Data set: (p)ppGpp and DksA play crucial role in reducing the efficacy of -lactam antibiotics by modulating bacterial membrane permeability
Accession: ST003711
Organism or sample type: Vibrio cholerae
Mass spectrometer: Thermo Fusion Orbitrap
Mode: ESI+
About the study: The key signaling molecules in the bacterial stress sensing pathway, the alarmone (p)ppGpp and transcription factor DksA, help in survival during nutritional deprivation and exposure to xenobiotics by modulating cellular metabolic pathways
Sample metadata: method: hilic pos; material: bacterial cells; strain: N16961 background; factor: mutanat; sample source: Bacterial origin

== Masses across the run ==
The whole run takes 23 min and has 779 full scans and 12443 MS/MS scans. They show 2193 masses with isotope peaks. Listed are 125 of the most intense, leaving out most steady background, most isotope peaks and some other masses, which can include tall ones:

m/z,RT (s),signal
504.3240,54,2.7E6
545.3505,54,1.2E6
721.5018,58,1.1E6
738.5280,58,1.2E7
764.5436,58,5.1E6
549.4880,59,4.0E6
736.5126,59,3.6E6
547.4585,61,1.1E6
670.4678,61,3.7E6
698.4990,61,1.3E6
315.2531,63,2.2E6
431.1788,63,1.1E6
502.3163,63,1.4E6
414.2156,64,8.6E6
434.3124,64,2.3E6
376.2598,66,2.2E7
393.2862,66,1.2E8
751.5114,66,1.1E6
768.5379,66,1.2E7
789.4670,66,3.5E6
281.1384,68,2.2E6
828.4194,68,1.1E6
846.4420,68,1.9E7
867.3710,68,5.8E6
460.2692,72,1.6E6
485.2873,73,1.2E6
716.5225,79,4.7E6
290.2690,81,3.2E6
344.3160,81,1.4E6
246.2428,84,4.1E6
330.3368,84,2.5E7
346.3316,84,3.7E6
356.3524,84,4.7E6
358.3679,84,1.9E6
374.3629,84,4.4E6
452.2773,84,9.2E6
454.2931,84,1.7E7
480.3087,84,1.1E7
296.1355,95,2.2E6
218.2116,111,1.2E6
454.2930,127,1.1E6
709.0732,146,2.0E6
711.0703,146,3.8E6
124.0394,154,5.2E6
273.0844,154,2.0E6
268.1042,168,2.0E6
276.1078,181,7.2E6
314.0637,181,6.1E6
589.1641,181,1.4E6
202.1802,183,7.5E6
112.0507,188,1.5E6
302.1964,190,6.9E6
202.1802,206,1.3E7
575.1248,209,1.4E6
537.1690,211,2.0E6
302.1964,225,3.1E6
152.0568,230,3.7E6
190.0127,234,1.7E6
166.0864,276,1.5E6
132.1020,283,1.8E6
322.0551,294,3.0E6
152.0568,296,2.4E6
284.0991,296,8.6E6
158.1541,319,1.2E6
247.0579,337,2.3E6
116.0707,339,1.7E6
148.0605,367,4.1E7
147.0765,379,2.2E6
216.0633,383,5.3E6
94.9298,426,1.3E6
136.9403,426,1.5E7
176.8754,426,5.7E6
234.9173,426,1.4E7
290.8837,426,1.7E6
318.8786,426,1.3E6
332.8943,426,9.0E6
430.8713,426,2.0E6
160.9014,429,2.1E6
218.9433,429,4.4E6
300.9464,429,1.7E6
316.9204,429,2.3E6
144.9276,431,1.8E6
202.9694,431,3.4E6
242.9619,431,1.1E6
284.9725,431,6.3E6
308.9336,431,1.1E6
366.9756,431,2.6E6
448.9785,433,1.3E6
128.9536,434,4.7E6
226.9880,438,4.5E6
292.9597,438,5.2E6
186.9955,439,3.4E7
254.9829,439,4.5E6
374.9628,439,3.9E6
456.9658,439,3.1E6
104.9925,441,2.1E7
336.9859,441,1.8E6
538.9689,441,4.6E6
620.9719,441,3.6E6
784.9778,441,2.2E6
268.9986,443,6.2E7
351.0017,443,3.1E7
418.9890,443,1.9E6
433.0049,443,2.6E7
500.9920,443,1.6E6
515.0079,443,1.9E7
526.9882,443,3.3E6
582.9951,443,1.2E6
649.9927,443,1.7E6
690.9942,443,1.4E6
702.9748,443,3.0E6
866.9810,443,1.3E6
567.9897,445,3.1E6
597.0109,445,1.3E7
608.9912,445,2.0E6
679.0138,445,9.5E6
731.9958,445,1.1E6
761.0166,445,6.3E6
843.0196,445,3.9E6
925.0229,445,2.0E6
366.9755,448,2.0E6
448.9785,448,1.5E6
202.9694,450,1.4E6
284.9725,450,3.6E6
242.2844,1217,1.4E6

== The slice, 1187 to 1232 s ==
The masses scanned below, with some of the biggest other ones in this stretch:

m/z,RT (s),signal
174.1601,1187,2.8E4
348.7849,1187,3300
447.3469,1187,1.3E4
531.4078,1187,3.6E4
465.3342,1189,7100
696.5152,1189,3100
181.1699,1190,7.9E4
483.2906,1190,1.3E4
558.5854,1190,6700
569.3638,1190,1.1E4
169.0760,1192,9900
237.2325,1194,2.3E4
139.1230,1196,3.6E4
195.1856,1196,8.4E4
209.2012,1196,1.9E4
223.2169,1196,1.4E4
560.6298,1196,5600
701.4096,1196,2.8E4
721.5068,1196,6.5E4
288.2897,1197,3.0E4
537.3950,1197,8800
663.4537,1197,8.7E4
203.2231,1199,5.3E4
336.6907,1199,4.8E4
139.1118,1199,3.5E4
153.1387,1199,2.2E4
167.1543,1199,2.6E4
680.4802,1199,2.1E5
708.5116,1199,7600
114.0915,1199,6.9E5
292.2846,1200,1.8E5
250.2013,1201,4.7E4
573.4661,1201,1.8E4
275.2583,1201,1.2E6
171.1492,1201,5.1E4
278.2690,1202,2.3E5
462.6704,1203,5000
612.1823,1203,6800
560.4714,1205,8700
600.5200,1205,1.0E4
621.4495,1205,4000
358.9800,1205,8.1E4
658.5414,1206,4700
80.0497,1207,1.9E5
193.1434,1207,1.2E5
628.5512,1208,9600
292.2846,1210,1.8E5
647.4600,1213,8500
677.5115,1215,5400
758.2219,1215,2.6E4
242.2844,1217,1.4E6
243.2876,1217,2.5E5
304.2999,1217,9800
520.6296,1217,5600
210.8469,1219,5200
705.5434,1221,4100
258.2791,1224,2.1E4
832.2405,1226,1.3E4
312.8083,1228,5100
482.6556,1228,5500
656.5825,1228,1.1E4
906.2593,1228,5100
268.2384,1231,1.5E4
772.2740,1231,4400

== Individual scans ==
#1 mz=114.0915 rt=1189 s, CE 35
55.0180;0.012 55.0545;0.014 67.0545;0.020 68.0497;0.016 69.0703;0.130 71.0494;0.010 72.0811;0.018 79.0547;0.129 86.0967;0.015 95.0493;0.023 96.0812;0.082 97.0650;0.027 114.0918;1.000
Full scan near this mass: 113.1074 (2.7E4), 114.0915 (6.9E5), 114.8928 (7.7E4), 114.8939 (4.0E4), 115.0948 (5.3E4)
Ion formula C6H12NO+; adduct and structure open. (p = 1.00).
Peaks:
m/z 55.0180 C3H3O+ (C3H9N lost)
m/z 55.0545 C4H7+ (C2H5NO lost)
m/z 67.0545 C5H7+ (CH5NO lost)
m/z 68.0497 C4H6N+ (C2H6O lost)
m/z 69.0703 C5H9+ (CH3NO lost)
m/z 71.0494 C4H7O+ (C2H5N lost)
m/z 72.0811 C4H10N+ (C2H2O lost)
m/z 79.0547 C6H7+ (H2O + NH3 lost)
m/z 86.0967 C5H12N+ (CO lost)
m/z 96.0812 C6H10N+ (H2O lost)
m/z 97.0650 C6H9O+ (NH3 lost)
m/z 114.0918 C6H12NO+ precursor

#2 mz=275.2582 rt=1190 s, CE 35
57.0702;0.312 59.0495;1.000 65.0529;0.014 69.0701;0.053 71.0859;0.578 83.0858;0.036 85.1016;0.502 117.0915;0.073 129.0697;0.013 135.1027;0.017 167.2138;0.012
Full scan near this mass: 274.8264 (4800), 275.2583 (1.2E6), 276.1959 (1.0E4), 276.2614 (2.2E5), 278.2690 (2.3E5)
C16H35O3+; most likely C16H34O3 as [M+H]+. No structure assigned. (p = 0.99).
Possible structures for C16H34O3 [M+H]+ (probability):
1-(1-decoxypropan-2-yloxy)propan-2-ol, CCCCCCCCCCOCC(C)OCC(C)O (0.11)
CC(C)CCCC(C)CCOCC(C)OCC(C)O (in silico) (0.08)
other (0.81)
Peaks:
m/z 57.0702 C4H9+
m/z 59.0495 C3H7O+
m/z 69.0701 C5H9+
m/z 71.0859 C5H11+
m/z 85.1016 C6H13+ (C10H22O3 lost)
m/z 117.0915 C6H13O2+ (C10H22O lost)

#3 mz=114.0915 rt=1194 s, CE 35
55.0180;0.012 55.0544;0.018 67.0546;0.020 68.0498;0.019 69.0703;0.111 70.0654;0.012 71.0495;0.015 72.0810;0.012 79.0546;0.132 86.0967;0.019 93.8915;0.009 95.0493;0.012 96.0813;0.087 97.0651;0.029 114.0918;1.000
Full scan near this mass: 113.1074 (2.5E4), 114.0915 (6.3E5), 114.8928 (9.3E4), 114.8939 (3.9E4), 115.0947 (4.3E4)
Ion formula C6H12NO+; adduct and structure open. (p = 1.00).
Peaks:
m/z 55.0180 C3H3O+ (C3H9N lost)
m/z 55.0544 C4H7+ (C2H5NO lost)
m/z 67.0546 C5H7+ (CH5NO lost)
m/z 68.0498 C4H6N+ (C2H6O lost)
m/z 69.0703 C5H9+ (CH3NO lost)
m/z 70.0654 C4H8N+ (C2H4O lost)
m/z 71.0495 C4H7O+ (C2H5N lost)
m/z 72.0810 C4H10N+ (C2H2O lost)
m/z 79.0546 C6H7+ (H2O + NH3 lost)
m/z 86.0967 C5H12N+ (CO lost)
m/z 96.0813 C6H10N+ (H2O lost)
m/z 97.0651 C6H9O+ (NH3 lost)
m/z 114.0918 C6H12NO+ precursor

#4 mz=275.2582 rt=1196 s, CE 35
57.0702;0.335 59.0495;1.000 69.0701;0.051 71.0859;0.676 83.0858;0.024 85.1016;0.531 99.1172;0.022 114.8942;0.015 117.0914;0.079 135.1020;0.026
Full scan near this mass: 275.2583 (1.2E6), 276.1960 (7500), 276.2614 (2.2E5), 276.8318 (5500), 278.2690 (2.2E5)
C16H35O3+; most likely C16H34O3 as [M+H]+. No structure assigned. (p = 0.99).
Possible structures for C16H34O3 [M+H]+ (probability):
1-(1-decoxypropan-2-yloxy)propan-2-ol, CCCCCCCCCCOCC(C)OCC(C)O (0.11)
CC(C)CCCC(C)CCOCC(C)OCC(C)O (in silico) (0.08)
other (0.81)
Peaks:
m/z 57.0702 C4H9+
m/z 59.0495 C3H7O+
m/z 69.0701 C5H9+
m/z 71.0859 C5H11+
m/z 85.1016 C6H13+ (C10H22O3 lost)
m/z 117.0914 C6H13O2+ (C10H22O lost)

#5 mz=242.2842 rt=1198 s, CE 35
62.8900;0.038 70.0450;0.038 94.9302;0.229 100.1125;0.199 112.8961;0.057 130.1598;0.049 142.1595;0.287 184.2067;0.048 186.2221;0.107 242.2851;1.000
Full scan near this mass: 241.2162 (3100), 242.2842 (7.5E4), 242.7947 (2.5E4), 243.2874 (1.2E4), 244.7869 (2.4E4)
Likely Tetrabutylammonium, CCCC[N+](CCCC)(CCCC)CCCC (C16H36N, [M]+). (p = 0.88).
Possible structures for C16H36N [M]+ (probability):
Tetrabutylammonium, CCCC[N+](CCCC)(CCCC)CCCC (0.88)
other (0.12)
Peaks:
m/z 100.1125 C6H14N+ (C10H22 lost)
m/z 130.1598 C8H20N+ (C8H16 lost)
m/z 142.1595 C9H20N+ (C7H16 lost)
m/z 184.2067 C12H26N+ (C4H10 lost)
m/z 186.2221 C12H28N+ (C4H8 lost)
m/z 242.2851 C16H36N+ precursor

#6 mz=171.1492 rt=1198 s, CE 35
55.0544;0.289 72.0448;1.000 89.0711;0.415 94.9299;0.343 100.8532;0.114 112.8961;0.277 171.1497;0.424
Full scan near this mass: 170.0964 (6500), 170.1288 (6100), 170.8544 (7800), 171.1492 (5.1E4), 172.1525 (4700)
[M+H]+ of C9H18N2O; best candidate, uncertain: 3-Cyclohexyl-1,1-dimethylurea, CN(C)C(=O)NC1CCCCC1. (p = 0.60).
Possible structures for C9H18N2O [M+H]+ (probability):
3-Cyclohexyl-1,1-dimethylurea, CN(C)C(=O)NC1CCCCC1 (0.60)
N,N,4,4,6-pentamethyl-5,6-dihydro-1,3-oxazin-2-amine, CC1CC(C)(C)N=C(N(C)C)O1 (0.05)
other (0.35)
Peaks:
m/z 55.0544 C4H7+ (C5H12N2O lost)
m/z 72.0448 C3H6NO+ (C6H13N lost)
m/z 89.0711 C3H9N2O+ (C6H10 lost)
m/z 171.1497 C9H19N2O+ precursor

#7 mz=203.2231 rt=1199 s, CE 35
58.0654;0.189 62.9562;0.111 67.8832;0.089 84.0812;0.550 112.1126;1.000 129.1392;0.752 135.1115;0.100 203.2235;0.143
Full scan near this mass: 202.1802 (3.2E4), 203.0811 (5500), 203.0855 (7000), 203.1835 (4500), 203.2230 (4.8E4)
Best structure, with high confidence: Spermine, NCCCNCCCCNCCCN (C10H26N4, [M+H]+). (p = 0.91). Likely class: Organonitrogen compounds.
Possible structures for C10H26N4 [M+H]+ (probability):
Spermine, NCCCNCCCCNCCCN (0.91)
other (0.09)
Peaks:
m/z 58.0654 C3H8N+ (C7H19N3 lost)
m/z 84.0812 C5H10N+
m/z 129.1392 C7H17N2+ (*CCCCNCCCN)
m/z 203.2235 C10H27N4+ precursor

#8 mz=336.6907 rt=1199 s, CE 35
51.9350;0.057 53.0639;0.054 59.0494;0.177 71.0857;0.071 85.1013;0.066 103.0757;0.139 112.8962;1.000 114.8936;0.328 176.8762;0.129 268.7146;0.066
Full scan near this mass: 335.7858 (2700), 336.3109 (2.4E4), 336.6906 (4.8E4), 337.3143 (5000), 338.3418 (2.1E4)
Reads as inorganic or metal-containing ion. (p = 0.80)

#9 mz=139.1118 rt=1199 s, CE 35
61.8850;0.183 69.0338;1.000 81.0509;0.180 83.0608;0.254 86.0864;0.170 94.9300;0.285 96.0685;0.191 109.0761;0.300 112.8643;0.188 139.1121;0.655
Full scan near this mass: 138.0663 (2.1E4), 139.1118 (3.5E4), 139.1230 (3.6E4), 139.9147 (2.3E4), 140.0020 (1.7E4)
C9H15O+; most likely C9H14O as [M+H]+. No structure assigned. The spectrum may be mixed.

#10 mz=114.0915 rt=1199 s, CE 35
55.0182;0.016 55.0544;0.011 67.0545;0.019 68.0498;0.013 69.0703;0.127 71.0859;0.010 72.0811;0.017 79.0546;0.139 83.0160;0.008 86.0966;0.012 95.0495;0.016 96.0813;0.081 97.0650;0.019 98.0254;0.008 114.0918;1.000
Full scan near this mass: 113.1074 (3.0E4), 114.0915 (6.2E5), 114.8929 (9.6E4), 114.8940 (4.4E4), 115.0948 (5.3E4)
Ion formula C6H12NO+; adduct and structure open. (p = 1.00).
Peaks:
m/z 55.0182 C3H3O+ (C3H9N lost)
m/z 55.0544 C4H7+ (C2H5NO lost)
m/z 67.0545 C5H7+ (CH5NO lost)
m/z 68.0498 C4H6N+ (C2H6O lost)
m/z 69.0703 C5H9+ (CH3NO lost)
m/z 71.0859 C5H11+ (HNCO lost)
m/z 72.0811 C4H10N+ (C2H2O lost)
m/z 79.0546 C6H7+ (H2O + NH3 lost)
m/z 86.0966 C5H12N+ (CO lost)
m/z 96.0813 C6H10N+ (H2O lost)
m/z 97.0650 C6H9O+ (NH3 lost)
m/z 114.0918 C6H12NO+ precursor

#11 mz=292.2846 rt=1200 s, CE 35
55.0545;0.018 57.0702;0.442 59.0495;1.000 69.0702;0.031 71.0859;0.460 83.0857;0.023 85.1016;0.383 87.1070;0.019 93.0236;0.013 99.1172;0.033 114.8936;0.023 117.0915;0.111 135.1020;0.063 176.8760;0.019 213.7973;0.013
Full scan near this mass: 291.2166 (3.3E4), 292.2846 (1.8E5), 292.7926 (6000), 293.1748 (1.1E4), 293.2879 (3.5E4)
C16H38NO3+; most likely C16H34O3 as [M+NH4]+. No structure assigned. (p = 0.95).
Peaks:
m/z 57.0702 C4H9+
m/z 59.0495 C3H7O+
m/z 71.0859 C5H11+
m/z 85.1016 C6H13+
m/z 117.0915 C6H13O2+
m/z 135.1020 C6H15O3+ (C10H23N lost)

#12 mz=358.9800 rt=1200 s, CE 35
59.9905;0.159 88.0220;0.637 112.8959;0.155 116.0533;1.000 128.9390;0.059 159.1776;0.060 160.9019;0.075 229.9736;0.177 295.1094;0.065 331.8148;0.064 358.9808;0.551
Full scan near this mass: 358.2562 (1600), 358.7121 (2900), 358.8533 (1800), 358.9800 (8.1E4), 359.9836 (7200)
Reads as aluminium adduct ion (AlC15H8O7S+). (p = 0.62)

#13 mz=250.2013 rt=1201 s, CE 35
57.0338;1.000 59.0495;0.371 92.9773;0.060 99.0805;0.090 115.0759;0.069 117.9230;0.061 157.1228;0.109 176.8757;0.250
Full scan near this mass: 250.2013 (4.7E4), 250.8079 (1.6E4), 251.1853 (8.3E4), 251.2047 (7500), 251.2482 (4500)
Best ion formula, uncertain: C12H28NO4+. (p = 0.67).
Possible structures for C12H24O4 [M+NH4]+ (probability):
C=CCOCC(C)OCC(C)OCC(C)O (0.31)
2-[2-(2-prop-2-enoxypropoxy)propoxy]propan-1-ol, C=CCOC(C)COC(C)COC(C)CO (0.05)
other (0.64)
Peaks:
m/z 57.0338 C3H5O+
m/z 59.0495 C3H7O+ (C9H21NO3 lost)
m/z 99.0805 C6H11O+
m/z 115.0759 C6H11O2+
m/z 157.1228 C9H17O2+

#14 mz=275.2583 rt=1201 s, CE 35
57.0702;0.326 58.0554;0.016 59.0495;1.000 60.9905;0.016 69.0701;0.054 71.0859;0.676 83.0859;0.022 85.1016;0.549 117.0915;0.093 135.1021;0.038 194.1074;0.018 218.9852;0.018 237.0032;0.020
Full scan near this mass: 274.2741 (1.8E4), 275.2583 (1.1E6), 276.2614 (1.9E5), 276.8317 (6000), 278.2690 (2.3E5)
C16H35O3+; most likely C16H34O3 as [M+H]+. No structure assigned. (p = 0.99).
Possible structures for C16H34O3 [M+H]+ (probability):
1-(1-decoxypropan-2-yloxy)propan-2-ol, CCCCCCCCCCOCC(C)OCC(C)O (0.11)
CC(C)CCCC(C)CCOCC(C)OCC(C)O (in silico) (0.08)
other (0.81)
Peaks:
m/z 57.0702 C4H9+
m/z 59.0495 C3H7O+
m/z 69.0701 C5H9+
m/z 71.0859 C5H11+
m/z 85.1016 C6H13+ (C10H22O3 lost)
m/z 117.0915 C6H13O2+ (C10H22O lost)

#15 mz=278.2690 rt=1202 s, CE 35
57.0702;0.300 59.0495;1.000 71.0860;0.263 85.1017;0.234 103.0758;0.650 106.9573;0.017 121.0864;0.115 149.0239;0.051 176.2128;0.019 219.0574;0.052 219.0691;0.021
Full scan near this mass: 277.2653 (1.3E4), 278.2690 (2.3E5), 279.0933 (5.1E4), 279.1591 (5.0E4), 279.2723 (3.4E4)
Tentatively 1-[2-(2-methoxyethoxy)ethoxy]decane, CCCCCCCCCCOCCOCCOC or a related isomer (C15H32O3, [M+NH4]+). (p = 0.52). Likely class: Organooxygen compounds.
Peaks:
m/z 57.0702 C4H9+
m/z 59.0495 C3H7O+
m/z 71.0860 C5H11+
m/z 85.1017 C6H13+
m/z 103.0758 C5H11O2+
m/z 121.0864 C5H13O3+ (C10H23N lost)

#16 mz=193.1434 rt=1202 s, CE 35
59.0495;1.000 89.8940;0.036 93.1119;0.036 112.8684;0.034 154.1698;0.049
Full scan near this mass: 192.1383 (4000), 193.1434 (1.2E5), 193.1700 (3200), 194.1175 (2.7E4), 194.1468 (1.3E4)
Ion formula C9H21O4+; adduct and structure open. (p = 0.93).
Peaks:
m/z 59.0495 C3H7O+ (C6H14O3 lost)

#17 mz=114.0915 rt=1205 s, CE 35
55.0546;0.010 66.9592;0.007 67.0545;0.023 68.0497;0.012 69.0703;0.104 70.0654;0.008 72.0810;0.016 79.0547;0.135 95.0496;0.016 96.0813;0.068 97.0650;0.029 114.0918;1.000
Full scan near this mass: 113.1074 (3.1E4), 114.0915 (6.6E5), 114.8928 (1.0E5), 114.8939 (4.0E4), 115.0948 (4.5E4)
Ion formula C6H12NO+; adduct and structure open. (p = 1.00).
Peaks:
m/z 55.0546 C4H7+ (C2H5NO lost)
m/z 67.0545 C5H7+ (CH5NO lost)
m/z 68.0497 C4H6N+ (C2H6O lost)
m/z 69.0703 C5H9+ (CH3NO lost)
m/z 70.0654 C4H8N+ (C2H4O lost)
m/z 72.0810 C4H10N+ (C2H2O lost)
m/z 79.0547 C6H7+ (H2O + NH3 lost)
m/z 96.0813 C6H10N+ (H2O lost)
m/z 97.0650 C6H9O+ (NH3 lost)
m/z 114.0918 C6H12NO+ precursor

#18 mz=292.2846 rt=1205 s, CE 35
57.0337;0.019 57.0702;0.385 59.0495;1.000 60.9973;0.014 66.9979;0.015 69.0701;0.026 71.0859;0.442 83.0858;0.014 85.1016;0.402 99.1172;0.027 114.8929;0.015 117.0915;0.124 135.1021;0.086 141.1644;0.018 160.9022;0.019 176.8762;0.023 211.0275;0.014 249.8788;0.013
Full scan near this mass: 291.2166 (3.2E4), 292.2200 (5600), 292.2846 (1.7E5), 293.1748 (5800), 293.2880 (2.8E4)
C16H38NO3+; most likely C16H34O3 as [M+NH4]+. No structure assigned. (p = 0.95).
Peaks:
m/z 57.0702 C4H9+
m/z 59.0495 C3H7O+
m/z 71.0859 C5H11+
m/z 85.1016 C6H13+
m/z 117.0915 C6H13O2+
m/z 135.1021 C6H15O3+ (C10H23N lost)

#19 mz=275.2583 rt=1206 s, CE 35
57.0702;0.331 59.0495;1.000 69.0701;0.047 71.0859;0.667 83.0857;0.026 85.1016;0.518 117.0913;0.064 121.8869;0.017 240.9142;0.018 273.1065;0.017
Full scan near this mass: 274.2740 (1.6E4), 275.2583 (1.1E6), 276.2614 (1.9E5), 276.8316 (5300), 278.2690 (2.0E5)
C16H35O3+; most likely C16H34O3 as [M+H]+. No structure assigned. (p = 0.99).
Possible structures for C16H34O3 [M+H]+ (probability):
1-(1-decoxypropan-2-yloxy)propan-2-ol, CCCCCCCCCCOCC(C)OCC(C)O (0.11)
CC(C)CCCC(C)CCOCC(C)OCC(C)O (in silico) (0.08)
other (0.81)
Peaks:
m/z 57.0702 C4H9+
m/z 59.0495 C3H7O+
m/z 69.0701 C5H9+
m/z 71.0859 C5H11+
m/z 85.1016 C6H13+ (C10H22O3 lost)
m/z 117.0913 C6H13O2+ (C10H22O lost)

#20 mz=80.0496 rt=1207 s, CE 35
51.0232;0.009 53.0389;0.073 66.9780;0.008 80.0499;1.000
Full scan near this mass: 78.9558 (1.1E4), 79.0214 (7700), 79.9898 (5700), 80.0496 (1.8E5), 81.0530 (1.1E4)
Ion formula C5H6N+; adduct and structure open. (p = 1.00).
Peaks:
m/z 51.0232 C4H3+ (CH3N lost)
m/z 53.0389 C4H5+ (HCN lost)
m/z 80.0499 C5H6N+ precursor

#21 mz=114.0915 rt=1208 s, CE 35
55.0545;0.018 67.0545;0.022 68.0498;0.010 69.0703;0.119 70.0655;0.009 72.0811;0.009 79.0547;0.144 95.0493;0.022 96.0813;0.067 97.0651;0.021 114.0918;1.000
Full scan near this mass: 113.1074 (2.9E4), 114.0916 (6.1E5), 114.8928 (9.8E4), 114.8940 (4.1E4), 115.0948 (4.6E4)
Ion formula C6H12NO+; adduct and structure open. (p = 1.00).
Peaks:
m/z 55.0545 C4H7+ (C2H5NO lost)
m/z 67.0545 C5H7+ (CH5NO lost)
m/z 68.0498 C4H6N+ (C2H6O lost)
m/z 69.0703 C5H9+ (CH3NO lost)
m/z 70.0655 C4H8N+ (C2H4O lost)
m/z 72.0811 C4H10N+ (C2H2O lost)
m/z 79.0547 C6H7+ (H2O + NH3 lost)
m/z 96.0813 C6H10N+ (H2O lost)
m/z 97.0651 C6H9O+ (NH3 lost)
m/z 114.0918 C6H12NO+ precursor

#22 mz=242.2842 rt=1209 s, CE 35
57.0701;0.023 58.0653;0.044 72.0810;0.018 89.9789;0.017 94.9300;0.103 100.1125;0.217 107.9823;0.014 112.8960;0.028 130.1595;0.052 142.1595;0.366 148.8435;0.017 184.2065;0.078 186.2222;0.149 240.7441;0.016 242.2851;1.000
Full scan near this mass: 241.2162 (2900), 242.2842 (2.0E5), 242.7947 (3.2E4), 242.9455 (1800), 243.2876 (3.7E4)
Best structure, with high confidence: Tetrabutylammonium, CCCC[N+](CCCC)(CCCC)CCCC (C16H36N, [M]+). (p = 0.93). Likely class: Organonitrogen compounds.
Possible structures for C16H36N [M]+ (probability):
Tetrabutylammonium, CCCC[N+](CCCC)(CCCC)CCCC (0.93)
other (0.07)
Peaks:
m/z 57.0701 C4H9+ (*CCCC)
m/z 58.0653 C3H8N+ (C13H28 lost)
m/z 72.0810 C4H10N+ (C12H26 lost)
m/z 100.1125 C6H14N+ (C10H22 lost)
m/z 130.1595 C8H20N+ (C8H16 lost)
m/z 142.1595 C9H20N+ (C7H16 lost)
m/z 184.2065 C12H26N+ (C4H10 lost)
m/z 186.2222 C12H28N+ (C4H8 lost)
m/z 242.2851 C16H36N+ precursor

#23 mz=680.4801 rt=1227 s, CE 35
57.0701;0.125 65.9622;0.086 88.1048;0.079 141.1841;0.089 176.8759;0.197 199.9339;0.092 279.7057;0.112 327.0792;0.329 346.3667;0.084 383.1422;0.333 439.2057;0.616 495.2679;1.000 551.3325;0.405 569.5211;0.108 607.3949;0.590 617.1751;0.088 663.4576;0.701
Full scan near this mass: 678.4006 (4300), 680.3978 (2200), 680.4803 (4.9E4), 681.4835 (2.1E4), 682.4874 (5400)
Likely Tris(2,4-di-tert-butylphenyl)phosphate, CC(C)(C)c1ccc(OP(=O)(Oc2ccc(C(C)(C)C)cc2C(C)(C)C)Oc2ccc(C(C)(C)C)cc2C(C)(C)C)c(C(C)(C)C)c1 (C42H63O4P, [M+NH4]+). (p = 0.82).
Possible structures for C42H63O4P [M+NH4]+ (probability):
Tris(2,4-di-tert-butylphenyl)phosphate, CC(C)(C)c1ccc(OP(=O)(Oc2ccc(C(C)(C)C)cc2C(C)(C)C)Oc2ccc(C(C)(C)C)cc2C(C)(C)C)c(C(C)(C)C)c1 (0.82)
other (0.18)
Peaks:
m/z 57.0701 C4H9+ (*C(C)(C)C)
m/z 327.0792 C18H16O4P+
m/z 383.1422 C22H24O4P+
m/z 439.2057 C26H32O4P+
m/z 495.2679 C30H40O4P+ (C12H27N lost)
m/z 551.3325 C34H48O4P+ (C8H19N lost)
m/z 607.3949 C38H56O4P+ (C4H11N lost)
m/z 663.4576 C42H64O4P+ (NH3 lost)

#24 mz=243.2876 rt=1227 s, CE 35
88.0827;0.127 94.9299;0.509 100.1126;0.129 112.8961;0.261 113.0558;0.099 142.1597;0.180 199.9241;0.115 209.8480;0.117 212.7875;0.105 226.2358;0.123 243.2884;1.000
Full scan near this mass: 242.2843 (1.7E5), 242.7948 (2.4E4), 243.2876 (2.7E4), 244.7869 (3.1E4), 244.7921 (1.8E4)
Ion formula C16H36N+; adduct and structure open. What was isolated is the M+1 isotope of that ion.

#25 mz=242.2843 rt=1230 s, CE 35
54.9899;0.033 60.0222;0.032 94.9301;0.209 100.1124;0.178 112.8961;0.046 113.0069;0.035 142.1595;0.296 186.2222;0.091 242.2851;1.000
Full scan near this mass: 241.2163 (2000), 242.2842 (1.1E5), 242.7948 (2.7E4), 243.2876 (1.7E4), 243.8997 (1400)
Likely Tetrabutylammonium, CCCC[N+](CCCC)(CCCC)CCCC (C16H36N, [M]+). (p = 0.87). Likely class: Organonitrogen compounds.
Possible structures for C16H36N [M]+ (probability):
Tetrabutylammonium, CCCC[N+](CCCC)(CCCC)CCCC (0.87)
other (0.13)
Peaks:
m/z 100.1124 C6H14N+ (C10H22 lost)
m/z 142.1595 C9H20N+ (C7H16 lost)
m/z 186.2222 C12H28N+ (C4H8 lost)
m/z 242.2851 C16H36N+ precursor

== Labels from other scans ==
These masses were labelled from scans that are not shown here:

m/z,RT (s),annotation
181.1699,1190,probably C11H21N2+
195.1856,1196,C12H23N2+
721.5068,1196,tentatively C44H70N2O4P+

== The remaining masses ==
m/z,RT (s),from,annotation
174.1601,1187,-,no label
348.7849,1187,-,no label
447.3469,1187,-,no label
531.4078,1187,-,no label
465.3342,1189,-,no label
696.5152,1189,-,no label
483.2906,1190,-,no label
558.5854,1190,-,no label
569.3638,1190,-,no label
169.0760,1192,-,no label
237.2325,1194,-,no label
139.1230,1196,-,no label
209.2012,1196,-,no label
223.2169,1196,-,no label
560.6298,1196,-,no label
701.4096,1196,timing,"probably [M+K]+ of the molecule that gives 680.4802 (likely Tris(2,4-di-tert-butylphenyl)phosphate), usually a lab contaminant"
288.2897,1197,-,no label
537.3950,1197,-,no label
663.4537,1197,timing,"probably [M+H]+ of the molecule that gives 680.4802 (likely Tris(2,4-di-tert-butylphenyl)phosphate), usually a lab contaminant"
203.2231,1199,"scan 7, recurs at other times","Spermine, C10H26N4 [M+H]+ (perhaps background, or a peak's tail)"
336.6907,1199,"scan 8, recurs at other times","probably an inorganic or metal-containing ion (perhaps background, or a peak's tail)"
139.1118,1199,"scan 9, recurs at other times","probably C9H14O [M+H]+ (the spectrum may be mixed) (perhaps background, or a peak's tail)"
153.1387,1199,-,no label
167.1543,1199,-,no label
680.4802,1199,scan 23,"likely Tris(2,4-di-tert-butylphenyl)phosphate, C42H63O4P [M+NH4]+, usually a lab contaminant"
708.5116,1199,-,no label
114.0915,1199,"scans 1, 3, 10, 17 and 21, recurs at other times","C6H12NO+ (perhaps background, or a peak's tail)"
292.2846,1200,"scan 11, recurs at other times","probably C16H34O3 [M+NH4]+ (perhaps background, or a peak's tail)"
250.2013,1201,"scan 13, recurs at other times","tentatively C12H28NO4+ (perhaps background, or a peak's tail)"
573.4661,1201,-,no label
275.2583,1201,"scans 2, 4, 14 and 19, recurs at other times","probably C16H34O3 [M+H]+ (perhaps background, or a peak's tail)"
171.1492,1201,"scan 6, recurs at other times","tentatively 3-Cyclohexyl-1,1-dimethylurea, C9H18N2O [M+H]+ (perhaps background, or a peak's tail)"
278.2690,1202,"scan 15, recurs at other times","tentatively 1-[2-(2-methoxyethoxy)ethoxy]decane or an isomer, C15H32O3 [M+NH4]+, usually a lab contaminant (perhaps background, or a peak's tail)"
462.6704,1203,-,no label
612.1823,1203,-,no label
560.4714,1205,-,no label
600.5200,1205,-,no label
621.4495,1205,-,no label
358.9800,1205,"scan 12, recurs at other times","probably an aluminium adduct ion (perhaps background, or a peak's tail)"
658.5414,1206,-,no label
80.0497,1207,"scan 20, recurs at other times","C5H6N+ (perhaps background, or a peak's tail)"
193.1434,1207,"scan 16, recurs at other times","C9H21O4+ (perhaps background, or a peak's tail)"
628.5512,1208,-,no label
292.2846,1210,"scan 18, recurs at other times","probably C16H34O3 [M+NH4]+ (perhaps background, or a peak's tail)"
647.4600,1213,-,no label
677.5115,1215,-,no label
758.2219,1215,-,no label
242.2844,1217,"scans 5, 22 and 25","likely Tetrabutylammonium, C16H36N [M]+, usually a lab contaminant"
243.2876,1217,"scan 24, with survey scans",probably an isotope peak of 242.2844
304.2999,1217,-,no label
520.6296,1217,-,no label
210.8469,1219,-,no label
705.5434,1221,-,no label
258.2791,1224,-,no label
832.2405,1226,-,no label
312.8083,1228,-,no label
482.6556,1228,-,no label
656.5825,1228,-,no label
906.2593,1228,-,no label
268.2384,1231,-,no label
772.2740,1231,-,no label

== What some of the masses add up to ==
- At 1199 s, 3 masses probably come from one molecule, likely Tris(2,4-di-tert-butylphenyl)phosphate (C42H63O4P), usually a lab contaminant: 680.4802 [M+NH4]+, 663.4537 [M+H]+ and 701.4096 [M+K]+.